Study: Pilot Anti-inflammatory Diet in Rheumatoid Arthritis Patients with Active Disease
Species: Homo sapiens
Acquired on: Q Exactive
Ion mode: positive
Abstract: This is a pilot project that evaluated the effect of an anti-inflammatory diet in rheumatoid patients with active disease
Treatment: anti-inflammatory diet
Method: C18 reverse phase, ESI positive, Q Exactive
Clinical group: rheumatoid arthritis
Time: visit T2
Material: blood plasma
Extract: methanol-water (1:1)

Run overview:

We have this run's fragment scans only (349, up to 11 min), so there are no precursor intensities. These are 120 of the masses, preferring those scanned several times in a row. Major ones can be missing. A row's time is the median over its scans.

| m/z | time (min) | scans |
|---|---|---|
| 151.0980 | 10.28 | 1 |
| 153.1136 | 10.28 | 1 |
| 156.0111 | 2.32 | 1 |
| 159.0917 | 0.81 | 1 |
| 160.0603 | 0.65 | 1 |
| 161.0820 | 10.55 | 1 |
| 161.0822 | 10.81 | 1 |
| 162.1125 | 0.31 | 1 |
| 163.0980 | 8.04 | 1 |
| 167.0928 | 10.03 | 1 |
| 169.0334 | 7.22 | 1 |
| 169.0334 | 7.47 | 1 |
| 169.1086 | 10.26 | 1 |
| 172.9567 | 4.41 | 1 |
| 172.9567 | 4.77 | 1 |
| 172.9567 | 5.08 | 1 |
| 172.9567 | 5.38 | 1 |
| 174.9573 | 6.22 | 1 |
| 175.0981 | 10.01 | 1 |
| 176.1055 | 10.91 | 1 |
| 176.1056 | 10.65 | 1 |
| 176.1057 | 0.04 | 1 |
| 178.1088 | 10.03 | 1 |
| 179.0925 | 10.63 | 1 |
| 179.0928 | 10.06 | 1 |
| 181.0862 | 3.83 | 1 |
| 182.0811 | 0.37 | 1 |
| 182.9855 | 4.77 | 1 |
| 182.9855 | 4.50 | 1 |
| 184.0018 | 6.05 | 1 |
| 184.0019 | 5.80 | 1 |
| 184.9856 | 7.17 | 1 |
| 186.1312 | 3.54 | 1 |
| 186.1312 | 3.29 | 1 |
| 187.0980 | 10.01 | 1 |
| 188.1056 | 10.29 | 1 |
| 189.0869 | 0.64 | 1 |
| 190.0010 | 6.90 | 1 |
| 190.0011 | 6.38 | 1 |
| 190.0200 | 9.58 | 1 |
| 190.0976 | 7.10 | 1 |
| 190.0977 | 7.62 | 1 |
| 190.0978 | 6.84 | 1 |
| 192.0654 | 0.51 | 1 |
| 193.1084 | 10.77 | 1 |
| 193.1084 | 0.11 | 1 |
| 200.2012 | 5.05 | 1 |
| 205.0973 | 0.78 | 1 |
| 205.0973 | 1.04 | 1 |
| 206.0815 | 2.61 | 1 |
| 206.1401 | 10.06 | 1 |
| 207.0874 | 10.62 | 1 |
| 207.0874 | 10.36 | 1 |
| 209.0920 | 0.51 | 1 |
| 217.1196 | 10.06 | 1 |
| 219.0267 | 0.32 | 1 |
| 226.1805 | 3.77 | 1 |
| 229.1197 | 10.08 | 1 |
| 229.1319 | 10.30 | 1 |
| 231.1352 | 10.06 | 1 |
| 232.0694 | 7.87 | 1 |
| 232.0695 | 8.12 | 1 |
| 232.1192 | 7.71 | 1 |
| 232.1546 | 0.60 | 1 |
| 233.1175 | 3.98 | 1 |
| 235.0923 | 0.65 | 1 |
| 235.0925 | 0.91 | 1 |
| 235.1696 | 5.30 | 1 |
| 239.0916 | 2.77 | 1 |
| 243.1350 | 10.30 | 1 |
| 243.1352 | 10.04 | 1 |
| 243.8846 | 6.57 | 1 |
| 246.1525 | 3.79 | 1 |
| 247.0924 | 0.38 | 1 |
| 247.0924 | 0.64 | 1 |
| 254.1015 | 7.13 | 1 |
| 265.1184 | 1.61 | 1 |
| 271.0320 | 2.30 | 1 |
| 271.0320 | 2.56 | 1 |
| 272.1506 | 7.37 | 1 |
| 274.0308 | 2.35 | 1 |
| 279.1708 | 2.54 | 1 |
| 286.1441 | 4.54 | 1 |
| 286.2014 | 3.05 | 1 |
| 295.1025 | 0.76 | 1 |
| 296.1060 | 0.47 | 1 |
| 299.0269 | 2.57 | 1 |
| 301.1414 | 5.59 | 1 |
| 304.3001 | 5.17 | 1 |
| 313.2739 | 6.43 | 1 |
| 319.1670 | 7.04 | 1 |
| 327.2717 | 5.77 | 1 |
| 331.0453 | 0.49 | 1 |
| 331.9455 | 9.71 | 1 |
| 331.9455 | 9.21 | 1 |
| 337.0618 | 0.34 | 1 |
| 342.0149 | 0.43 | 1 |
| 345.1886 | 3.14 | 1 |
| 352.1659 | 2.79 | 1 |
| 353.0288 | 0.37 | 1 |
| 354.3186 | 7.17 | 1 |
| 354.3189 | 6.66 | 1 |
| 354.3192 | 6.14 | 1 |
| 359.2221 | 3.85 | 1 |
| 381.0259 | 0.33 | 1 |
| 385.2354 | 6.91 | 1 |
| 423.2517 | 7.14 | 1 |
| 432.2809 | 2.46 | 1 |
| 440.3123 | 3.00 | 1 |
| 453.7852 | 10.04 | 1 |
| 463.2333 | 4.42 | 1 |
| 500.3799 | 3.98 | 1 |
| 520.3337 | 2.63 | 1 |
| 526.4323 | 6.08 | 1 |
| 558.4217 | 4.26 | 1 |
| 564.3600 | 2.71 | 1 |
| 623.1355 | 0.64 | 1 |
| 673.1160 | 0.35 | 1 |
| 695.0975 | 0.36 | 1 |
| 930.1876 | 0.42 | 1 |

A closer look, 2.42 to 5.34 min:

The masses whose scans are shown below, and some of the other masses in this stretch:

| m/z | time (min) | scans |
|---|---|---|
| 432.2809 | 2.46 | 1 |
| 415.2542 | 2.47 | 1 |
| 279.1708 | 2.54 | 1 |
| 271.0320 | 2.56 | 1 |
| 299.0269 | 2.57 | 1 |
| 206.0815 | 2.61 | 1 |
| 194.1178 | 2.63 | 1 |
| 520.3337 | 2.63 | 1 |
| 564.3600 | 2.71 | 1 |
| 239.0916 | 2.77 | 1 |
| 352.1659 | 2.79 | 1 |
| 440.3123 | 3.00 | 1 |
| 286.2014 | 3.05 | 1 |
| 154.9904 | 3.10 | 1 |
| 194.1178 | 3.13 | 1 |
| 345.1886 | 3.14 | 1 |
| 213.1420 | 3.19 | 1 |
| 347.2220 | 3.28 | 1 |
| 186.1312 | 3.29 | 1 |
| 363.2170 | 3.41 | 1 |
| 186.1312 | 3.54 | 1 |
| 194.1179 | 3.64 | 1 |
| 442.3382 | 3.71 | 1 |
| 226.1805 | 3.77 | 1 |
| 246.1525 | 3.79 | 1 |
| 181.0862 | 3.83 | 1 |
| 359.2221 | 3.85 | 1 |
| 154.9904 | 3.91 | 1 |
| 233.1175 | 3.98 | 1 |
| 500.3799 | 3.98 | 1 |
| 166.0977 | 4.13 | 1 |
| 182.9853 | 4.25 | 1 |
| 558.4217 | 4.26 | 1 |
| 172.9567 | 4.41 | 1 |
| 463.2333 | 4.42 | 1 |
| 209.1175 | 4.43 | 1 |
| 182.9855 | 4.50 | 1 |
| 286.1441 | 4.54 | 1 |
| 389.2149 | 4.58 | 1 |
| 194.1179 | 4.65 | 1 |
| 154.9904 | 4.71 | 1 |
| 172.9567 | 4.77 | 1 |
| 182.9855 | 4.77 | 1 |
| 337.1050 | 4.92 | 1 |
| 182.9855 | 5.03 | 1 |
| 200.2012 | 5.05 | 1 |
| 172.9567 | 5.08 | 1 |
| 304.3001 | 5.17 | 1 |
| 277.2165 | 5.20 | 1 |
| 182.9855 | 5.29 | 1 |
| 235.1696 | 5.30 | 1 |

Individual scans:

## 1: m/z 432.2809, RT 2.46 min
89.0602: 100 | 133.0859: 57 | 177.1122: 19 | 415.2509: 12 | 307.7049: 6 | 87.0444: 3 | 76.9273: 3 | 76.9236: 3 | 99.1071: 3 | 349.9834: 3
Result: [M+NH4]+ of C18H38O10, probably Nonaethylene glycol, OCCOCCOCCOCCOCCOCCOCCOCCOCCO. Likely class: Organooxygen compounds.
Chance of each structure for C18H38O10 [M+NH4]+: 0.87 Nonaethylene glycol, OCCOCCOCCOCCOCCOCCOCCOCCOCCO | 0.13 something else
Peaks: 89.0602 C4H9O2+ (piece *CCOCCO) | 133.0859 C6H13O3+ (piece *CCOCCOCCO) | 177.1122 C8H17O4+ (piece *CCOCCOCCOCCO)

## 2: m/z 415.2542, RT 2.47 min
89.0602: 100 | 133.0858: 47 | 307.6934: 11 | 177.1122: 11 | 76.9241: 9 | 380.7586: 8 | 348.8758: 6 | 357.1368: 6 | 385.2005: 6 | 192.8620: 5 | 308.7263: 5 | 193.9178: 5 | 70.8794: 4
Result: Elutes with scan 1, and the two masses fit one molecule, C18H38O10, as [M+NH4]+ there and [M+H]+ here. [M+H]+ of C18H38O10; a weak lead is Nonaethylene glycol, OCCOCCOCCOCCOCCOCCOCCOCCOCCO or something close to it. This ion alone may not settle the call.
Peaks: 89.0602 C4H9O2+ | 133.0858 C6H13O3+ | 177.1122 C8H17O4+

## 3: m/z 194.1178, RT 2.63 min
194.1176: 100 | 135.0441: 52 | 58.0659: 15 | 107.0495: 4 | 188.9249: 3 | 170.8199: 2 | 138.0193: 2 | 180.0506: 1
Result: Tentatively (4-carboxyphenyl)methyl-trimethylazanium, C[N+](C)(C)Cc1ccc(C(=O)O)cc1 (C11H16NO2, [M]+).
Chance of each structure for C11H16NO2 [M]+: 0.58 (4-carboxyphenyl)methyl-trimethylazanium, C[N+](C)(C)Cc1ccc(C(=O)O)cc1 | 0.06 (3-carboxyphenyl)methyl-trimethylazanium, C[N+](C)(C)Cc1cccc(C(=O)O)c1 | 0.36 something else
Peaks: 58.0659 C3H8N+ | 107.0495 C7H7O+ (loss of C4H9NO) | 135.0441 C8H7O2+ (loss of C3H9N) | 194.1176 C11H16NO2+ precursor

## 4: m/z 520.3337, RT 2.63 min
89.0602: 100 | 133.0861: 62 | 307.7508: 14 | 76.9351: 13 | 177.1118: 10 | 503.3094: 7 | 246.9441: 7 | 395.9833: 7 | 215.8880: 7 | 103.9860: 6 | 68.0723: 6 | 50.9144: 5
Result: [M+NH4]+ of C22H46O12, probably undecaethylene glycol, OCCOCCOCCOCCOCCOCCOCCOCCOCCOCCOCCO. A better scan would help confirm this.
Chance of each structure for C22H46O12 [M+NH4]+: 0.74 undecaethylene glycol, OCCOCCOCCOCCOCCOCCOCCOCCOCCOCCOCCO | 0.26 something else
Peaks: 89.0602 C4H9O2+ (piece *CCOCCO) | 133.0861 C6H13O3+ (piece *CCOCCOCCO) | 177.1118 C8H17O4+ (piece *CCOCCOCCOCCO)

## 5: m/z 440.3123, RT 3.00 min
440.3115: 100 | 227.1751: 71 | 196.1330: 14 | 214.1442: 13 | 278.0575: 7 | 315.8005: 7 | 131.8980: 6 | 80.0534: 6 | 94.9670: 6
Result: Tentative composition C23H42N3O5+. This ion alone may not settle the call.
Peaks: 196.1330 C11H18NO2+ | 214.1442 C11H20NO3+ | 227.1751 C12H23N2O2+ | 440.3115 C23H42N3O5+ precursor

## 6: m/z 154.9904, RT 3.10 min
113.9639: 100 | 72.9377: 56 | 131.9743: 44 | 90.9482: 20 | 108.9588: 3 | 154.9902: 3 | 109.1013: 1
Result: Likely inorganic or metal-containing ion.

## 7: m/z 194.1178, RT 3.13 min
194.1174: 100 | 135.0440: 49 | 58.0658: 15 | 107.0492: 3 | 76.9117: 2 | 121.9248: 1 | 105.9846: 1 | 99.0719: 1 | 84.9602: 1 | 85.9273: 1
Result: Tentatively (4-carboxyphenyl)methyl-trimethylazanium, C[N+](C)(C)Cc1ccc(C(=O)O)cc1 (C11H16NO2, [M]+).
Chance of each structure for C11H16NO2 [M]+: 0.57 (4-carboxyphenyl)methyl-trimethylazanium, C[N+](C)(C)Cc1ccc(C(=O)O)cc1 | 0.06 (3-carboxyphenyl)methyl-trimethylazanium, C[N+](C)(C)Cc1cccc(C(=O)O)c1 | 0.37 something else
Peaks: 58.0658 C3H8N+ | 107.0492 C7H7O+ (loss of C4H9NO) | 135.0440 C8H7O2+ (loss of C3H9N) | 194.1174 C11H16NO2+ precursor

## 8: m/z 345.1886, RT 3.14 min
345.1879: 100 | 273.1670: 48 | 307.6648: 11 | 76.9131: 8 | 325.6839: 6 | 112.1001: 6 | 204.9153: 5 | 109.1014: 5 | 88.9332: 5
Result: Low-mass fragments fit 109.1014 C8H13+. No confident formula. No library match.

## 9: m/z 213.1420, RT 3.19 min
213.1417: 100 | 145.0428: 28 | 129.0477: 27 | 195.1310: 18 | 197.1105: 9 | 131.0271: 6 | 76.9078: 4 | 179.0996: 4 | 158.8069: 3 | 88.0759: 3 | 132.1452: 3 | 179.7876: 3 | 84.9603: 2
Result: Losses from the precursor: H2O to 195.1310. No confident formula. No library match.

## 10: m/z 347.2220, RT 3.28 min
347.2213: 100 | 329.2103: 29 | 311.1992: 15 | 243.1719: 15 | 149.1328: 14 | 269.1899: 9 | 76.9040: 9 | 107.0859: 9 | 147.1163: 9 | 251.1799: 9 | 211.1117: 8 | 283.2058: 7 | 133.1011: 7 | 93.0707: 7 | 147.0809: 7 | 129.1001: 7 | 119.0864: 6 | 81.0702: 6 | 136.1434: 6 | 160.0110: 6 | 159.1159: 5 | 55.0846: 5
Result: Composition C21H31O4+; not identified further.

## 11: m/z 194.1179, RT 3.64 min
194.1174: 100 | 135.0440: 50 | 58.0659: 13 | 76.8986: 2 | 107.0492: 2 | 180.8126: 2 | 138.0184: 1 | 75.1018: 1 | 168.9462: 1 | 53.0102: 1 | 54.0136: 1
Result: Tentatively (4-carboxyphenyl)methyl-trimethylazanium, C[N+](C)(C)Cc1ccc(C(=O)O)cc1 (C11H16NO2, [M]+).
Chance of each structure for C11H16NO2 [M]+: 0.57 (4-carboxyphenyl)methyl-trimethylazanium, C[N+](C)(C)Cc1ccc(C(=O)O)cc1 | 0.06 (3-carboxyphenyl)methyl-trimethylazanium, C[N+](C)(C)Cc1cccc(C(=O)O)c1 | 0.37 something else
Peaks: 58.0659 C3H8N+ | 135.0440 C8H7O2+ (loss of C3H9N) | 194.1174 C11H16NO2+ precursor

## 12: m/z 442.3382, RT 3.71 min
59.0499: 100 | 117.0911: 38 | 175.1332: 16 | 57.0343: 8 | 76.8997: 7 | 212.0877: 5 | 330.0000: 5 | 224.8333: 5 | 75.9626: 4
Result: [M+NH4]+ of C21H44O8, probably PPG (7), CC(O)COC(C)COC(C)COC(C)COC(C)COC(C)COC(C)CO. Likely class: Organooxygen compounds.
Chance of each structure for C21H44O8 [M+NH4]+: 0.84 PPG (7), CC(O)COC(C)COC(C)COC(C)COC(C)COC(C)COC(C)CO | 0.03 CC(O)COCC(C)OCC(C)OCC(C)OCC(C)OCC(C)OCC(C)O | 0.13 something else
Peaks: 57.0343 C3H5O+ | 59.0499 C3H7O+ | 117.0911 C6H13O2+ | 175.1332 C9H19O3+

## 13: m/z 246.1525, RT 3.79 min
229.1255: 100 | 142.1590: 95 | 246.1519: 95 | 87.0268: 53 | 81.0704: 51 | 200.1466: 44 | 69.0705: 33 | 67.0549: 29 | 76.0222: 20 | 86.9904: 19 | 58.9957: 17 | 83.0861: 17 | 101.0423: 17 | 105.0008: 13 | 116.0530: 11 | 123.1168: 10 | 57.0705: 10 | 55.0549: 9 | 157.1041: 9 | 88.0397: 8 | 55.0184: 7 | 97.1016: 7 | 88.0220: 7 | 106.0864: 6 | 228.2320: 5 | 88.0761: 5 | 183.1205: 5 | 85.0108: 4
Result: [M+H]+ of C12H23NO2S, probably 2-octyl-1,3-thiazolidine-4-carboxylic acid, CCCCCCCCC1NC(C(=O)O)CS1. Likely class: Carboxylic acids and derivatives.
Chance of each structure for C12H23NO2S [M+H]+: 0.70 2-octyl-1,3-thiazolidine-4-carboxylic acid, CCCCCCCCC1NC(C(=O)O)CS1 | 0.30 something else
Peaks: 55.0184 C3H3O+ | 55.0549 C4H7+ | 57.0705 C4H9+ (piece *CCCC) | 58.9957 C2H3S+ | 67.0549 C5H7+ | 69.0705 C5H9+ | 76.0222 C2H6NS+ | 81.0704 C6H9+ | 83.0861 C6H11+ | 86.9904 C3H3OS+ | 87.0268 C4H7S+ | 88.0220 C3H6NS+ | 88.0397 C3H6NO2+ | 88.0761 C4H10NO+ | 97.1016 C7H13+ | 101.0423 C5H9S+ | 105.0008 C3H5O2S+ | 106.0864 C4H12NO2+ | 116.0530 C5H10NS+ | 123.1168 C9H15+ | 142.1590 C9H20N+ | 157.1041 C9H17S+ (loss of C3H7NO2) | 183.1205 C11H19S+ (loss of CH5NO2) | 200.1466 C11H22NS+ (loss of CH2O2) | 229.1255 C12H21O2S+ (loss of NH3) | 246.1519 C12H24NO2S+ precursor

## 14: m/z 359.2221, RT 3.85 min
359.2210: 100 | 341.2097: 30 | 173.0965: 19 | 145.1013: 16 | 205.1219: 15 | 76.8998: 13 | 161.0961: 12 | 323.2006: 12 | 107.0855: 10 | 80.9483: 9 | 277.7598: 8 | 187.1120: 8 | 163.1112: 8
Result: Composition C22H31O4+; not identified further. Likely class: Steroids and steroid derivatives.
Peaks: 107.0855 C8H11+ | 145.1013 C11H13+ | 161.0961 C11H13O+ | 163.1112 C11H15O+ | 173.0965 C12H13O+ | 187.1120 C13H15O+ | 205.1219 C13H17O2+ | 323.2006 C22H27O2+ (loss of 2 H2O) | 359.2210 C22H31O4+ precursor

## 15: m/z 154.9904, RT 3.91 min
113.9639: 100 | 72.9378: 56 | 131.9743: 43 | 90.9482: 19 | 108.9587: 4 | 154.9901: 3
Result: Likely inorganic or metal-containing ion.

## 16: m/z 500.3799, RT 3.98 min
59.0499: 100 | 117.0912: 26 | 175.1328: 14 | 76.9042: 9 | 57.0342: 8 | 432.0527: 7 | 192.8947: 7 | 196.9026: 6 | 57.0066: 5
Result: [M+NH4]+ of C24H50O9, probably PPG (8), CC(O)COC(C)COC(C)COC(C)COC(C)COC(C)COC(C)COC(C)CO. Likely class: Organooxygen compounds.
Chance of each structure for C24H50O9 [M+NH4]+: 0.70 PPG (8), CC(O)COC(C)COC(C)COC(C)COC(C)COC(C)COC(C)COC(C)CO | 0.06 CC(O)COC(C)COC(C)COC(C)COCC(C)OCC(C)OCC(C)OCC(C)O | 0.24 something else
Peaks: 57.0342 C3H5O+ | 59.0499 C3H7O+ | 117.0912 C6H13O2+ | 175.1328 C9H19O3+

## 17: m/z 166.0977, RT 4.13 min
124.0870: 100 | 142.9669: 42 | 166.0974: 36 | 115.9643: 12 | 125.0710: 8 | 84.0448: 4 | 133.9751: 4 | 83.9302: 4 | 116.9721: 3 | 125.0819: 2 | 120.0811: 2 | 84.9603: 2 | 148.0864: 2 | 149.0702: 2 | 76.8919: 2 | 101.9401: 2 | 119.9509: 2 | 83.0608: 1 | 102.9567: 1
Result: C8H12N3O+; most likely C8H11N3O as [M+H]+. No structure assigned.
Chance of each structure for C8H11N3O [M+H]+: 0.08 N-(2,5-dimethylpyrimidin-4-yl)acetamide, CC(=O)Nc1nc(C)ncc1C (in silico) | 0.04 N-(4,6-dimethylpyrimidin-2-yl)acetamide, CC(=O)Nc1nc(C)cc(C)n1 | 0.88 something else
Peaks: 124.0870 C6H10N3+ (loss of C2H2O) | 125.0710 C6H9N2O+ (loss of C2H3N) | 166.0974 C8H12N3O+ precursor

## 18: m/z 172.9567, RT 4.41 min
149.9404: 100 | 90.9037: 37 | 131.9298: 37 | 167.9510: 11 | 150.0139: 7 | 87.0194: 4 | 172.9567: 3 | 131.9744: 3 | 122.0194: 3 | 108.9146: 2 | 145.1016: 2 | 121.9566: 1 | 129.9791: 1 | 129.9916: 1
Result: Likely inorganic or metal-containing ion.

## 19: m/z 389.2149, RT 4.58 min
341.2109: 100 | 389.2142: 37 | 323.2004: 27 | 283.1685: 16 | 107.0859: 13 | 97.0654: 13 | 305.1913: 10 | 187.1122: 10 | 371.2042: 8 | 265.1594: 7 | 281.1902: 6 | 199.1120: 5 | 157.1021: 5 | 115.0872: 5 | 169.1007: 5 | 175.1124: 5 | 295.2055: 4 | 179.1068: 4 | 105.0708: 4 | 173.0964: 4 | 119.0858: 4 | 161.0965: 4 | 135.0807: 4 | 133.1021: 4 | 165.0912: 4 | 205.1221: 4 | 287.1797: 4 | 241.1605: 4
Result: Tentative composition C23H33O3S+. Likely class: Steroids and steroid derivatives.
Chance of each structure for C23H32O3S [M+H]+: 0.45 7-thiomethylspironolactone, CSC1CC2=CC(=O)CCC2(C)C2CCC3(C)C(CCC34CCC(=O)O4)C12 | 0.06 CSC1CC(=O)C=C2CCC3C(CCC4(C)C3CCC43CCC(=O)O3)C21C | 0.49 something else
Peaks: 97.0654 C6H9O+ | 107.0859 C8H11+ | 157.1021 C12H13+ | 169.1007 C13H13+ | 175.1124 C12H15O+ | 179.1068 C11H15O2+ | 187.1122 C13H15O+ | 199.1120 C14H15O+ | 265.1594 C19H21O+ | 281.1902 C20H25O+ | 295.2055 C21H27O+ (loss of C2H6O2S) | 305.1913 C22H25O+ | 323.2004 C22H27O2+ | 341.2109 C22H29O3+ (loss of CH4S) | 371.2042 C23H31O2S+ (loss of H2O) | 389.2142 C23H33O3S+ precursor

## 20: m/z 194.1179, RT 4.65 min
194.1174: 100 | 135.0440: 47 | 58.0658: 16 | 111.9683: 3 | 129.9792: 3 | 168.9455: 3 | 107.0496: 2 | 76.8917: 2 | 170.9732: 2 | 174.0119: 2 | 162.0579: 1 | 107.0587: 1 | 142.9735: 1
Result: Tentative composition C11H16NO2+. Possibly formed in the source.
Peaks: 58.0658 C3H8N+ | 107.0496 C7H7O+ (loss of C4H9NO) | 135.0440 C8H7O2+ (loss of C3H9N) | 194.1174 C11H16NO2+ precursor

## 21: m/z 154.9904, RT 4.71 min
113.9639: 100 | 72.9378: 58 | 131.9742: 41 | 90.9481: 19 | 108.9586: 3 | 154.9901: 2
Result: Likely inorganic or metal-containing ion.

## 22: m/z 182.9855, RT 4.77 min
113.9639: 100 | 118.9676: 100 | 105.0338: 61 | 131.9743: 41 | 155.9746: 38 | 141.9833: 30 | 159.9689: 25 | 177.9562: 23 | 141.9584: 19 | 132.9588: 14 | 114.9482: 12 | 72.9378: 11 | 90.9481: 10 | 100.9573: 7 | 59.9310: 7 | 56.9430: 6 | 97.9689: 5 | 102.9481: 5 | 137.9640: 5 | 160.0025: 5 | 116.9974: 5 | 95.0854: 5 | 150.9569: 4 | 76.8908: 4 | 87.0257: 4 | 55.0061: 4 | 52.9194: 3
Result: Likely inorganic or metal-containing ion.

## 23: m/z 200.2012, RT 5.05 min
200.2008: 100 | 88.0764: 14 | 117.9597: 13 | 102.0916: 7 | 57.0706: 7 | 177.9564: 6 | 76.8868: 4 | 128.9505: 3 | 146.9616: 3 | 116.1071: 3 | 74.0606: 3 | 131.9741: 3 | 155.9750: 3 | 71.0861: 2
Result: Likely Dodecanamide, CCCCCCCCCCCC(N)=O or a close isomer (C12H25NO, [M+H]+). Likely class: Fatty Acyls.
Peaks: 57.0706 C4H9+ | 71.0861 C5H11+ | 74.0606 C3H8NO+ | 88.0764 C4H10NO+ | 102.0916 C5H12NO+ (loss of C7H14) | 116.1071 C6H14NO+ (loss of C6H12) | 200.2008 C12H26NO+ precursor

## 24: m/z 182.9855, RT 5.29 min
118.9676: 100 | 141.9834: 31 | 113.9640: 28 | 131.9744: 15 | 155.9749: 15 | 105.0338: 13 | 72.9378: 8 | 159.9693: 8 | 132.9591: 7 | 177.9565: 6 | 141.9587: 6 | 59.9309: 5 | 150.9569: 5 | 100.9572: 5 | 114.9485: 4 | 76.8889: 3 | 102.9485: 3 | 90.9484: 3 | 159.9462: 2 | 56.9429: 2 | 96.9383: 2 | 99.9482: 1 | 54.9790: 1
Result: Likely inorganic or metal-containing ion.

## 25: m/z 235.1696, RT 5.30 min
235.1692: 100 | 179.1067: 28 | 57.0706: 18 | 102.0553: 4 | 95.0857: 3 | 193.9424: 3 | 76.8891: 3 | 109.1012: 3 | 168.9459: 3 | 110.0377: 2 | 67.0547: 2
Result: [M+H]+ of C15H22O2, probably 3,5-Ditert-butyl-4-hydroxybenzaldehyde, CC(C)(C)c1cc(C=O)cc(C(C)(C)C)c1O.
Chance of each structure for C15H22O2 [M+H]+: 0.84 3,5-Ditert-butyl-4-hydroxybenzaldehyde, CC(C)(C)c1cc(C=O)cc(C(C)(C)C)c1O | 0.06 3,5-Di-tert-butylsalicylaldehyde, CC(C)(C)c1cc(C=O)c(O)c(C(C)(C)C)c1 | 0.10 something else
Peaks: 57.0706 C4H9+ (piece *C(C)(C)C) | 67.0547 C5H7+ | 95.0857 C7H11+ | 109.1012 C8H13+ | 179.1067 C11H15O2+ (piece *c1cc(C=O)cc(C(C)(C)C)c1O) | 235.1692 C15H23O2+ precursor

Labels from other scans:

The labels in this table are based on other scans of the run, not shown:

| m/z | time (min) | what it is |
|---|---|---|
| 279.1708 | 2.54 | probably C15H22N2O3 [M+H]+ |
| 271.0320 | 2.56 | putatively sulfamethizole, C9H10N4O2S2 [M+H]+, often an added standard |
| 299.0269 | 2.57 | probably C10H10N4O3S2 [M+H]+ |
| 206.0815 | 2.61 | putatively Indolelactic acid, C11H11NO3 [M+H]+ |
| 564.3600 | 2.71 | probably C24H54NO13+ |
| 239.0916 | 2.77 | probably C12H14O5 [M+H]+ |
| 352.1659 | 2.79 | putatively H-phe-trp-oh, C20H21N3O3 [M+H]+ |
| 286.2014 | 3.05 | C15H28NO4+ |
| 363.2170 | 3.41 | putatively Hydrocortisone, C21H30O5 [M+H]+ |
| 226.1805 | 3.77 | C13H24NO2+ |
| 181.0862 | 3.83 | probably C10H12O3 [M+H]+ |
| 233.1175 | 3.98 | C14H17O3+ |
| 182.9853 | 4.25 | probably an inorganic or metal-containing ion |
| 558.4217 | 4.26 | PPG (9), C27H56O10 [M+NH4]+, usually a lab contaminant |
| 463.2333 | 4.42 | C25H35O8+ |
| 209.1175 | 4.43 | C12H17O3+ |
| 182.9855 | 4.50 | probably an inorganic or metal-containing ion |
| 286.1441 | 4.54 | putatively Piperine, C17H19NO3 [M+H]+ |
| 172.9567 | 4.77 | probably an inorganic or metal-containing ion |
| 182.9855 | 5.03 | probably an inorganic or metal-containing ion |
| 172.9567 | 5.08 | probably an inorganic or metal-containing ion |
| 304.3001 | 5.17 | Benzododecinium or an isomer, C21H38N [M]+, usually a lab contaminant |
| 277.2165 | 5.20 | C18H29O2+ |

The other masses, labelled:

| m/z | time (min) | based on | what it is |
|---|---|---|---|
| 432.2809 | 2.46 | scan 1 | likely Nonaethylene glycol, C18H38O10 [M+NH4]+, usually a lab contaminant |
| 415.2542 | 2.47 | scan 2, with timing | probably [M+H]+ of the molecule that gives 432.2809 (likely Nonaethylene glycol), usually a lab contaminant |
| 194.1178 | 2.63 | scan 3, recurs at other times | tentatively (4-carboxyphenyl)methyl-trimethylazanium, C11H16NO2 [M]+, usually a lab contaminant (perhaps background, or a peak's tail) |
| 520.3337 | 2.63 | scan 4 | likely undecaethylene glycol, C22H46O12 [M+NH4]+, usually a lab contaminant |
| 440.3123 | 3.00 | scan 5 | tentatively C23H42N3O5+ |
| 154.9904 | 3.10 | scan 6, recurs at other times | probably an inorganic or metal-containing ion (perhaps background, or a peak's tail) |
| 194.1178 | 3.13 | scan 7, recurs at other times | tentatively (4-carboxyphenyl)methyl-trimethylazanium, C11H16NO2 [M]+, usually a lab contaminant (perhaps background, or a peak's tail) |
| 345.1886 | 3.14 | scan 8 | no label |
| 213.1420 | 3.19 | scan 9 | no label |
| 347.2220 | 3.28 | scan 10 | probably C21H31O4+ |
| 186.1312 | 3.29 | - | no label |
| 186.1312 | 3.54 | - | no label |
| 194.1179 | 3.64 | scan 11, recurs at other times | tentatively (4-carboxyphenyl)methyl-trimethylazanium, C11H16NO2 [M]+, usually a lab contaminant (perhaps background, or a peak's tail) |
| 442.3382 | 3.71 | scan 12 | likely PPG (7), C21H44O8 [M+NH4]+, usually a lab contaminant |
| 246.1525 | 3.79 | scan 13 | likely 2-octyl-1,3-thiazolidine-4-carboxylic acid, C12H23NO2S [M+H]+ |
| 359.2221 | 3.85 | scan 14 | C22H31O4+ |
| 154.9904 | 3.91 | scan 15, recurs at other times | probably an inorganic or metal-containing ion (perhaps background, or a peak's tail) |
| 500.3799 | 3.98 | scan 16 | likely PPG (8), C24H50O9 [M+NH4]+, usually a lab contaminant |
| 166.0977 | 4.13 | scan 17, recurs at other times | probably C8H11N3O [M+H]+ (perhaps background, or a peak's tail) |
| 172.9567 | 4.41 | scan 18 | probably an inorganic or metal-containing ion |
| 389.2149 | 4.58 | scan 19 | tentatively C23H33O3S+ |
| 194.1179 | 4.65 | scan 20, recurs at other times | tentatively C11H16NO2+ (perhaps background, or a peak's tail) |
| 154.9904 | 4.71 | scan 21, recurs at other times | probably an inorganic or metal-containing ion (perhaps background, or a peak's tail) |
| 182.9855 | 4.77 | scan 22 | probably an inorganic or metal-containing ion |
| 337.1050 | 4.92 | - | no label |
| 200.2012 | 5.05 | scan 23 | likely Dodecanamide or an isomer, C12H25NO [M+H]+, usually a lab contaminant |
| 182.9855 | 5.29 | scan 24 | probably an inorganic or metal-containing ion |
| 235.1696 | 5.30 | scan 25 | likely 3,5-Ditert-butyl-4-hydroxybenzaldehyde, C15H22O2 [M+H]+, usually a lab contaminant |

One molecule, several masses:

- At 2.46 min, 2 masses probably come from one molecule, likely Nonaethylene glycol (C18H38O10), usually a lab contaminant: 432.2809 [M+NH4]+ and 415.2542 [M+H]+.